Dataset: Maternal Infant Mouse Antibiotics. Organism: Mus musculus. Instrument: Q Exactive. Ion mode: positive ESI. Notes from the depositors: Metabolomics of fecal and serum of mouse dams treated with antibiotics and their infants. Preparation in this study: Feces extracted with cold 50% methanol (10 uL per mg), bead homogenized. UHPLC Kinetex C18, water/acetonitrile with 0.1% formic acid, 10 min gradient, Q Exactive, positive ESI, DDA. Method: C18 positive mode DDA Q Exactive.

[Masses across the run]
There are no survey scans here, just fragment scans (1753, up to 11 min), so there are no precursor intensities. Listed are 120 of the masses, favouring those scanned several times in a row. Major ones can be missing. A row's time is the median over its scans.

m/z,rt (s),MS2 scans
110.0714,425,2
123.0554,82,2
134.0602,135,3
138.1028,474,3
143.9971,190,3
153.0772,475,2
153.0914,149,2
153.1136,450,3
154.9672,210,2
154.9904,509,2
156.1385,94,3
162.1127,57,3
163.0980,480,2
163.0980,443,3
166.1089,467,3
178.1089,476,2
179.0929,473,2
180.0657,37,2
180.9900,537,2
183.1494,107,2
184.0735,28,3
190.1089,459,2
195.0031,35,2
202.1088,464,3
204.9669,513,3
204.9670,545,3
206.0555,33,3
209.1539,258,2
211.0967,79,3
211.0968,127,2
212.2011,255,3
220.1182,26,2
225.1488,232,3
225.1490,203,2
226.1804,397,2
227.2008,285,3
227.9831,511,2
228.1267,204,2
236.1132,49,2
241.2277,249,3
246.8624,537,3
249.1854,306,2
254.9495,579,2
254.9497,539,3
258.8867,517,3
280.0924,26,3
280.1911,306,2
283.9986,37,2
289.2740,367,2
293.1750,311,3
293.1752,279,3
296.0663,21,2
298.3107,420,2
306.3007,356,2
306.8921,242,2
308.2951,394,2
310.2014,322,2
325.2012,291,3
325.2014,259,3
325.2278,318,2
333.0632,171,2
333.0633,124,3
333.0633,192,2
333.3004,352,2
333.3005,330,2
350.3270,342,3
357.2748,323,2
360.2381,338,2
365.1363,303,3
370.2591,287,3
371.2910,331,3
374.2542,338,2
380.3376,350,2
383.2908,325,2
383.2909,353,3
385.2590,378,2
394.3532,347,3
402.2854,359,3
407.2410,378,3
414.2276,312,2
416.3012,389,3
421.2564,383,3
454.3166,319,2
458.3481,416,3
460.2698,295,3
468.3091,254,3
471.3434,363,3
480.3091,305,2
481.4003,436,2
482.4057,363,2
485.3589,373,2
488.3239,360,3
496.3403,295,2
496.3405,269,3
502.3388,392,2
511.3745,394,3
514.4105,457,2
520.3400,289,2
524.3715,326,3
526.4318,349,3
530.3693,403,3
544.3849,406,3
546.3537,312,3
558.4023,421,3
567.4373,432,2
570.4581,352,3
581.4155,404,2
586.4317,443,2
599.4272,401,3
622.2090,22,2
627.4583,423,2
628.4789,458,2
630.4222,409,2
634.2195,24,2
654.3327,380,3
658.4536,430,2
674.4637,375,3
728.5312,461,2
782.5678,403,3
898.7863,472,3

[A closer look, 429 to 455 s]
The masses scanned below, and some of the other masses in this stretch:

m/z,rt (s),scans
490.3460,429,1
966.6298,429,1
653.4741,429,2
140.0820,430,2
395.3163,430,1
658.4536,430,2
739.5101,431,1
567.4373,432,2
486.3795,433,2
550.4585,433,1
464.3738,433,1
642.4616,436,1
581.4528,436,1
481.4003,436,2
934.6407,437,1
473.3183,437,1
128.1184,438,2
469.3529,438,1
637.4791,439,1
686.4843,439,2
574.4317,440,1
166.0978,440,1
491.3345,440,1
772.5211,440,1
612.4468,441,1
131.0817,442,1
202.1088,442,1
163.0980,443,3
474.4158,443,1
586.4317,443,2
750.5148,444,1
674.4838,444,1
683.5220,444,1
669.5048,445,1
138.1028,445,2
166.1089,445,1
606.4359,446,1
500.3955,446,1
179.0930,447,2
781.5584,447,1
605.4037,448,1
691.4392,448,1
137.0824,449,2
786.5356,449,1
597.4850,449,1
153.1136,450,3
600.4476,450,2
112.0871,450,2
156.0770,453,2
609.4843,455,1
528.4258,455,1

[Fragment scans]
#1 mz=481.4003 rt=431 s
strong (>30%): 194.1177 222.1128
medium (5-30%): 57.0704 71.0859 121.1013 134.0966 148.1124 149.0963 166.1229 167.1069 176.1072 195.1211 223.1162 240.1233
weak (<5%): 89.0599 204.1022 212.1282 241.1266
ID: Ion C28H53N2O4+, likely [M+NH4]+ of C28H49NO4; structure open.
Peaks:
240.1233 C12H18NO4+
222.1128 C12H16NO3+
212.1282 C11H18NO3+
194.1177 C11H16NO2+
176.1072 C11H14NO+
167.1069 C10H15O2+
166.1229 C10H16NO+
149.0963 C10H13O+
148.1124 C10H14N+
134.0966 C9H12N+
121.1013 C9H13+
71.0859 C5H11+
57.0704 C4H9+

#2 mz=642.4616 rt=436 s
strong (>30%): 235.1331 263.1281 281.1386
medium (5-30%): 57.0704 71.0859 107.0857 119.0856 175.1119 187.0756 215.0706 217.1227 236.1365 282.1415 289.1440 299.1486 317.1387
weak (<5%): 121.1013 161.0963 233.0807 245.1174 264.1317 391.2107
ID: Low-mass fragments fit 119.0856 C9H11+, 107.0857 C8H11+, 71.0859 C5H11+. Formula: undetermined. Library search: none.

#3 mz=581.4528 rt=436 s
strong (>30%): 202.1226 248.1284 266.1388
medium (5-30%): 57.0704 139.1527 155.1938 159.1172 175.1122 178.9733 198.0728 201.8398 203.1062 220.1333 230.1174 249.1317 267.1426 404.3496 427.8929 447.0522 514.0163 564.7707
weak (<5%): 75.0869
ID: Low-mass fragments fit 159.1172 C12H15+, 57.0704 C4H9+. Formula: undetermined. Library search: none.

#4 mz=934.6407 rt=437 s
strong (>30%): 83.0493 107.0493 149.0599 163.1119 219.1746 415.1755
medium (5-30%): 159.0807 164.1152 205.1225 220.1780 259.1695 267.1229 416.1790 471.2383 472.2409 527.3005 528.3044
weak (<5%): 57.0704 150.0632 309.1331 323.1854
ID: [M+NH4]+ of C56H84O10; best candidate, uncertain: CC(C)(C)c1cc(CCC(=O)OCC(CO)(COC(=O)CCc2cc(C(C)(C)C)c(O)c(C(C)(C)C)c2)COC(=O)CCc2cc(C(C)(C)C)c(O)c(C(C)(C)C)c2)cc(C(C)(C)C)c1O. Likely class: Benzene and substituted derivatives.
Peaks:
527.3005 C31H43O7+
471.2383 C27H35O7+
415.1755 C23H27O7+
267.1229 C14H19O5+
259.1695 C17H23O2+
219.1746 C15H23O+
205.1225 C13H17O2+
163.1119 C11H15O+
159.0807 C11H11O+
149.0599 C9H9O2+
107.0493 C7H7O+
83.0493 C5H7O+
Possible structures for C56H84O10 [M+NH4]+ (probability):
CC(C)(C)c1cc(CCC(=O)OCC(CO)(COC(=O)CCc2cc(C(C)(C)C)c(O)c(C(C)(C)C)c2)COC(=O)CCc2cc(C(C)(C)C)c(O)c(C(C)(C)C)c2)cc(C(C)(C)C)c1O (68%)
other (32%)

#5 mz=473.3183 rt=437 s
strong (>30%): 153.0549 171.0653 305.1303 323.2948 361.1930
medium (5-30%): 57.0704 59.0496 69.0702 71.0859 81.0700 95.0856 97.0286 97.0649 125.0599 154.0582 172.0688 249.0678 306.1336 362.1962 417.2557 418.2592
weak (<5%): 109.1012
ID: Tentative composition C29H46O3P+.

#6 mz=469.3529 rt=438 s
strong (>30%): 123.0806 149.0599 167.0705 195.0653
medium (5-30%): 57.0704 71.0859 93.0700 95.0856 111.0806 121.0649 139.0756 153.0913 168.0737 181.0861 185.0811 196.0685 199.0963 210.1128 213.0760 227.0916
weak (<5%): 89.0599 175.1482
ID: Ion C27H49O6+, likely [M+H]+ of C27H48O6; structure open.
Peaks:
227.0916 C11H15O5+
213.0760 C10H13O5+
199.0963 C10H15O4+
195.0653 C10H11O4+
185.0811 C9H13O4+
181.0861 C10H13O3+
167.0705 C9H11O3+
153.0913 C9H13O2+
149.0599 C9H9O2+
139.0756 C8H11O2+
123.0806 C8H11O+
121.0649 C8H9O+
111.0806 C7H11O+
95.0856 C7H11+
93.0700 C7H9+
71.0859 C5H11+
57.0704 C4H9+

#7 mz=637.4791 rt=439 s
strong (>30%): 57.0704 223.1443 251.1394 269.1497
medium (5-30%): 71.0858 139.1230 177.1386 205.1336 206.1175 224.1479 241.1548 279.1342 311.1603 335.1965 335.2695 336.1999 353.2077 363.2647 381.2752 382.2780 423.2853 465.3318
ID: Tentative composition C36H65N2O7+.
Peaks:
465.3318 C26H45N2O5+
423.2853 C23H39N2O5+
381.2752 C21H37N2O4+
363.2647 C21H35N2O3+
353.2077 C18H29N2O5+
335.2695 C20H35N2O2+
335.1965 C18H27N2O4+
311.1603 C15H23N2O5+
279.1342 C14H19N2O4+
269.1497 C13H21N2O4+
251.1394 C13H19N2O3+
241.1548 C12H21N2O3+
223.1443 C12H19N2O2+
206.1175 C12H16NO2+
205.1336 C12H17N2O+
177.1386 C11H17N2+
139.1230 C8H15N2+
71.0858 C5H11+
57.0704 C4H9+

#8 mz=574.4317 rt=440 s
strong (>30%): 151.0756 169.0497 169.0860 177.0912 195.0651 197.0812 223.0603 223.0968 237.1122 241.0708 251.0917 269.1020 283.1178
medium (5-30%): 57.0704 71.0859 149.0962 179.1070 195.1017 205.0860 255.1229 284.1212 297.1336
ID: Ion C31H60NO8+, likely [M+NH4]+ of C31H56O8; structure open.
Peaks:
297.1336 C15H21O6+
283.1178 C14H19O6+
269.1020 C13H17O6+
255.1229 C13H19O5+
251.0917 C13H15O5+
241.0708 C11H13O6+
237.1122 C13H17O4+
223.0968 C12H15O4+
223.0603 C11H11O5+
205.0860 C12H13O3+
197.0812 C10H13O4+
195.1017 C11H15O3+
195.0651 C10H11O4+
179.1070 C11H15O2+
177.0912 C11H13O2+
169.0860 C9H13O3+
169.0497 C8H9O4+
151.0756 C9H11O2+
149.0962 C10H13O+
71.0859 C5H11+
57.0704 C4H9+

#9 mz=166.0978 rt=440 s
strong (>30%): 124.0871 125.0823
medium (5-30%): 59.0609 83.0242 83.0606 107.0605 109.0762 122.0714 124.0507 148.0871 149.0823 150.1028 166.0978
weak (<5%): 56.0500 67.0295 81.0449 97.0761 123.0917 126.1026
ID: Ion C8H12N3O+, likely [M+H]+ of C8H11N3O; structure open.

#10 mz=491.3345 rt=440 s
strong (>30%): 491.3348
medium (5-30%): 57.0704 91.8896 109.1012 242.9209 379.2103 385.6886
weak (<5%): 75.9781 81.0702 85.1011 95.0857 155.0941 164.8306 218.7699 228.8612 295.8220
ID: Appears at about the same time as scan 6, and the two masses fit one molecule, C27H48O6, as [M+H]+ there and [M+Na]+ here. That would make the ion C27H48NaO6+.
Peaks:
491.3348 precursor
379.2103 C19H32NaO6+
109.1012 C8H13+
95.0857 C7H11+
85.1011 C6H13+
81.0702 C6H9+
57.0704 C4H9+

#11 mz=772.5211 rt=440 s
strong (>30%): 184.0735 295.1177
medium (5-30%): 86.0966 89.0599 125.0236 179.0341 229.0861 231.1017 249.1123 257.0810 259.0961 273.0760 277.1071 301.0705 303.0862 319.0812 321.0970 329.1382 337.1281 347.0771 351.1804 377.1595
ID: Low-mass fragments fit 125.0236 C6H5O3+, 89.0599 C4H9O2+, 86.0966 C5H12N+. Formula: undetermined. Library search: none.

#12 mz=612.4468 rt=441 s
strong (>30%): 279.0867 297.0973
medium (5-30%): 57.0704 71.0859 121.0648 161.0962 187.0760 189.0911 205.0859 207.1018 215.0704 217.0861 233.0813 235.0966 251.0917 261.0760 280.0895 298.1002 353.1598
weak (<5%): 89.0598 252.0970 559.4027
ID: Tentative composition C34H62NO8+.
Peaks:
297.0973 C14H17O7+
279.0867 C14H15O6+
261.0760 C14H13O5+
251.0917 C13H15O5+
235.0966 C13H15O4+
233.0813 C13H13O4+
217.0861 C13H13O3+
215.0704 C13H11O3+
207.1018 C12H15O3+
205.0859 C12H13O3+
189.0911 C12H13O2+
187.0760 C12H11O2+
161.0962 C11H13O+
121.0648 C8H9O+
71.0859 C5H11+
57.0704 C4H9+

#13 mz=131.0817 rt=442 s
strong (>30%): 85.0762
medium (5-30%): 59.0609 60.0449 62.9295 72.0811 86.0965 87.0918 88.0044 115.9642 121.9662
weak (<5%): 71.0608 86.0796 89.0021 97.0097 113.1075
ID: Ion C5H11N2O2+, likely [M+H]+ of C5H10N2O2; structure open.
Peaks:
87.0918 C4H11N2+ loss of CO2
85.0762 C4H9N2+ loss of CH2O2
72.0811 C4H10N+ loss of CHNO2
60.0449 C2H6NO+ loss of C3H5NO
59.0609 C2H7N2+ loss of C3H4O2

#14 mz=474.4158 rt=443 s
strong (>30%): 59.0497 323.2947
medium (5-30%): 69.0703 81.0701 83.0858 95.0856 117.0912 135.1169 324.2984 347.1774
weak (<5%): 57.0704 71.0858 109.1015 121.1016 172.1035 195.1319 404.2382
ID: Low-mass fragments fit 135.1169 C10H15+, 117.0912 C6H13O2+, 95.0856 C7H11+, 83.0858 C6H11+, 81.0701 C6H9+, 69.0703 C5H9+, 59.0497 C3H7O+. Formula candidates: C27H56NO5+ 0.44. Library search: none.

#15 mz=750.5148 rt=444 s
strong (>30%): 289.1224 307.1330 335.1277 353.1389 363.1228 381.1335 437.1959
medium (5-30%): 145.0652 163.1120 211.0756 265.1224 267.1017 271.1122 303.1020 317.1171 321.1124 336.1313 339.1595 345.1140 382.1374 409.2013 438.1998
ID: Low-mass fragments fit 163.1120 C11H15O+. Formula: undetermined. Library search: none.

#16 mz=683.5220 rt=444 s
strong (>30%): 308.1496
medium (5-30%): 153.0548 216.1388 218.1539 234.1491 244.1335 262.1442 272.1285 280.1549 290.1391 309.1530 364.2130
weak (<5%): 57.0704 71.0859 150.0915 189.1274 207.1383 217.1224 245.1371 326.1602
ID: Tentative composition C38H71N2O8+.
Peaks:
364.2130 C20H30NO5+
308.1496 C16H22NO5+
290.1391 C16H20NO4+
280.1549 C15H22NO4+
272.1285 C16H18NO3+
262.1442 C15H20NO3+
244.1335 C15H18NO2+
234.1491 C14H20NO2+
218.1539 C14H20NO+
217.1224 C14H17O2+
216.1388 C14H18NO+
153.0548 C8H9O3+
71.0859 C5H11+
57.0704 C4H9+

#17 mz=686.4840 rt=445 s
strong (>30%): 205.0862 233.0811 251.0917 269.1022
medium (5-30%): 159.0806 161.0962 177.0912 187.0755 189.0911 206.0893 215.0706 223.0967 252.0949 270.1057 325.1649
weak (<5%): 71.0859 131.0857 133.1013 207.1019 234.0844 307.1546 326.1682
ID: Ion C37H68NO10+, likely [M+NH4]+ of C37H64O10; structure open.
Peaks:
325.1649 C17H25O6+
269.1022 C13H17O6+
251.0917 C13H15O5+
233.0811 C13H13O4+
223.0967 C12H15O4+
215.0706 C13H11O3+
205.0862 C12H13O3+
189.0911 C12H13O2+
187.0755 C12H11O2+
177.0912 C11H13O2+
161.0962 C11H13O+
159.0806 C11H11O+
71.0859 C5H11+

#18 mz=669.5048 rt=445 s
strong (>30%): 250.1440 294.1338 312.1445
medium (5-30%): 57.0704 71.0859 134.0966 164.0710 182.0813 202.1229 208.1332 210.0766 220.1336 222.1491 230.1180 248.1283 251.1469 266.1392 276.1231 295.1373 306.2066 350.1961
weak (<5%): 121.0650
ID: Low-mass fragments fit 134.0966 C9H12N+, 71.0859 C5H11+, 57.0704 C4H9+. Formula candidates: C37H69N2O8+ 0.33. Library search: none.

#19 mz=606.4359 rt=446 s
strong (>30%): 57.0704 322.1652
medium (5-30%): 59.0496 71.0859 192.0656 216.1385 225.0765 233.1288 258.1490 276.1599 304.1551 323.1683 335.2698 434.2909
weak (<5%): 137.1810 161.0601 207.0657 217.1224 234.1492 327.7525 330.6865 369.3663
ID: Low-mass fragments fit 71.0859 C5H11+, 59.0496 C3H7O+. Formula: undetermined. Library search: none.

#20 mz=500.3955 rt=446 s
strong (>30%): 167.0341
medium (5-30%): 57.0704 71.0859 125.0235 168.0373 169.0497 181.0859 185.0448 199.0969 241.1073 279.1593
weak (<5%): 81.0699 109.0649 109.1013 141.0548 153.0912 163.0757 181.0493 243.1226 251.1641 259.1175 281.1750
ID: Ion C28H54NO6+, likely [M+NH4]+ of C28H50O6; structure open. A better scan would help confirm this.
Peaks:
241.1073 C12H17O5+
199.0969 C10H15O4+
185.0448 C8H9O5+
181.0859 C10H13O3+
169.0497 C8H9O4+
167.0341 C8H7O4+
163.0757 C10H11O2+
125.0235 C6H5O3+
71.0859 C5H11+
57.0704 C4H9+

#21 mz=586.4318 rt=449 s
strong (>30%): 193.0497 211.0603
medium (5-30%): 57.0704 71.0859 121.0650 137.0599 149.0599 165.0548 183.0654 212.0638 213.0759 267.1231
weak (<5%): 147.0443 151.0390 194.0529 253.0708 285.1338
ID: Tentative composition C32H60NO8+.
Peaks:
285.1338 C14H21O6+
267.1231 C14H19O5+
213.0759 C10H13O5+
211.0603 C10H11O5+
193.0497 C10H9O4+
183.0654 C9H11O4+
165.0548 C9H9O3+
151.0390 C8H7O3+
149.0599 C9H9O2+
137.0599 C8H9O2+
121.0650 C8H9O+
71.0859 C5H11+
57.0704 C4H9+

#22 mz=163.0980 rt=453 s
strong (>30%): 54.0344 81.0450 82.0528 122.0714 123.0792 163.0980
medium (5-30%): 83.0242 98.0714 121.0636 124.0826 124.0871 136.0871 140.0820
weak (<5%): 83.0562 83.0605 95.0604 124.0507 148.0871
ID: Composition C8H11N4+; not identified further.
Peaks:
163.0980 precursor
136.0871 C7H10N3+ loss of HCN
124.0871 C6H10N3+ loss of C2HN
123.0792 C6H9N3+•
122.0714 C6H8N3+ loss of C2H3N
98.0714 C4H8N3+ loss of C4H3N
95.0604 C5H7N2+ loss of C3H4N2
81.0450 C4H5N2+ loss of C4H6N2
54.0344 C3H4N+

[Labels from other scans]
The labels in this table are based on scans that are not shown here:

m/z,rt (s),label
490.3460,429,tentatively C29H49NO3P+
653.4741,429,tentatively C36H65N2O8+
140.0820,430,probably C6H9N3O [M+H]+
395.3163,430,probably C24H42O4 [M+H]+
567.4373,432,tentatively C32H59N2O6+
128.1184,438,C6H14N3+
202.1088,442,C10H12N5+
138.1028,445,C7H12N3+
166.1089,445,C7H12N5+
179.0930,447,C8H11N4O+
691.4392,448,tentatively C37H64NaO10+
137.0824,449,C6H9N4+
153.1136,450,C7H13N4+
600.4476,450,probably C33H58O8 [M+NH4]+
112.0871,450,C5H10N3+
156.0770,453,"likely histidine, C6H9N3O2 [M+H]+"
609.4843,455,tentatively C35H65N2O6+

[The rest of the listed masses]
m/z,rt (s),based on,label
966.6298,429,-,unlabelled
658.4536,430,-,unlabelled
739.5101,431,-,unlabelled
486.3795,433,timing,probably [M+NH4]+ of the molecule that gives 469.3529 (C27H48O6)
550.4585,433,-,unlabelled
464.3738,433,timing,probably [M+H]+ of the molecule that gives 481.4003 (C28H49NO4)
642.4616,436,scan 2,unlabelled
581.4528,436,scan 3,unlabelled
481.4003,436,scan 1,probably C28H49NO4 [M+NH4]+
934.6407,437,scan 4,"tentatively CC(C)(C)c1cc(CCC(=O)OCC(CO)(COC(=O)CCc2cc(C(C)(C)C)c(O)c(C(C)(C)C)c2)COC(=O)CCc2cc(C(C)(C)C)c(O)c(C(C)(C)C)c2)cc(C(C)(C)C)c1O, C56H84O10 [M+NH4]+, usually a lab contaminant"
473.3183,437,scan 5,tentatively C29H46O3P+
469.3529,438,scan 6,probably C27H48O6 [M+H]+
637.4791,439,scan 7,tentatively C36H65N2O7+
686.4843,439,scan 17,probably C37H64O10 [M+NH4]+
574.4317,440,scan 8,probably C31H56O8 [M+NH4]+
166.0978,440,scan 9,probably C8H11N3O [M+H]+
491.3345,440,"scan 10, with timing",probably [M+Na]+ of the molecule that gives 469.3529 (C27H48O6)
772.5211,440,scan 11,unlabelled
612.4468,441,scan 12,tentatively C34H62NO8+
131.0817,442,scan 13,probably C5H10N2O2 [M+H]+
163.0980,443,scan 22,C8H11N4+
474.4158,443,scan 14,unlabelled
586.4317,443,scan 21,tentatively C32H60NO8+
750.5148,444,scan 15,unlabelled
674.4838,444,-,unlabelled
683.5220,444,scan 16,tentatively C38H71N2O8+
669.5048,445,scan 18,unlabelled
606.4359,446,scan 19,unlabelled
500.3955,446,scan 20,probably C28H50O6 [M+NH4]+
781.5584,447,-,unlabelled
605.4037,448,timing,probably [M+Na]+ of the molecule that gives 600.4476 (C33H58O8)
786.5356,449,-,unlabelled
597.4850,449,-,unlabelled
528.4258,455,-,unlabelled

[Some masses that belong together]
- At 436 s, 2 masses probably come from one molecule, C28H49NO4: 481.4003 [M+NH4]+ and 464.3738 [M+H]+.
- At 438 s, 3 masses probably come from one molecule, C27H48O6: 469.3529 [M+H]+, 491.3345 [M+Na]+ and 486.3795 [M+NH4]+.
- At 450 s, 2 masses probably come from one molecule, C33H58O8: 600.4476 [M+NH4]+ and 605.4037 [M+Na]+.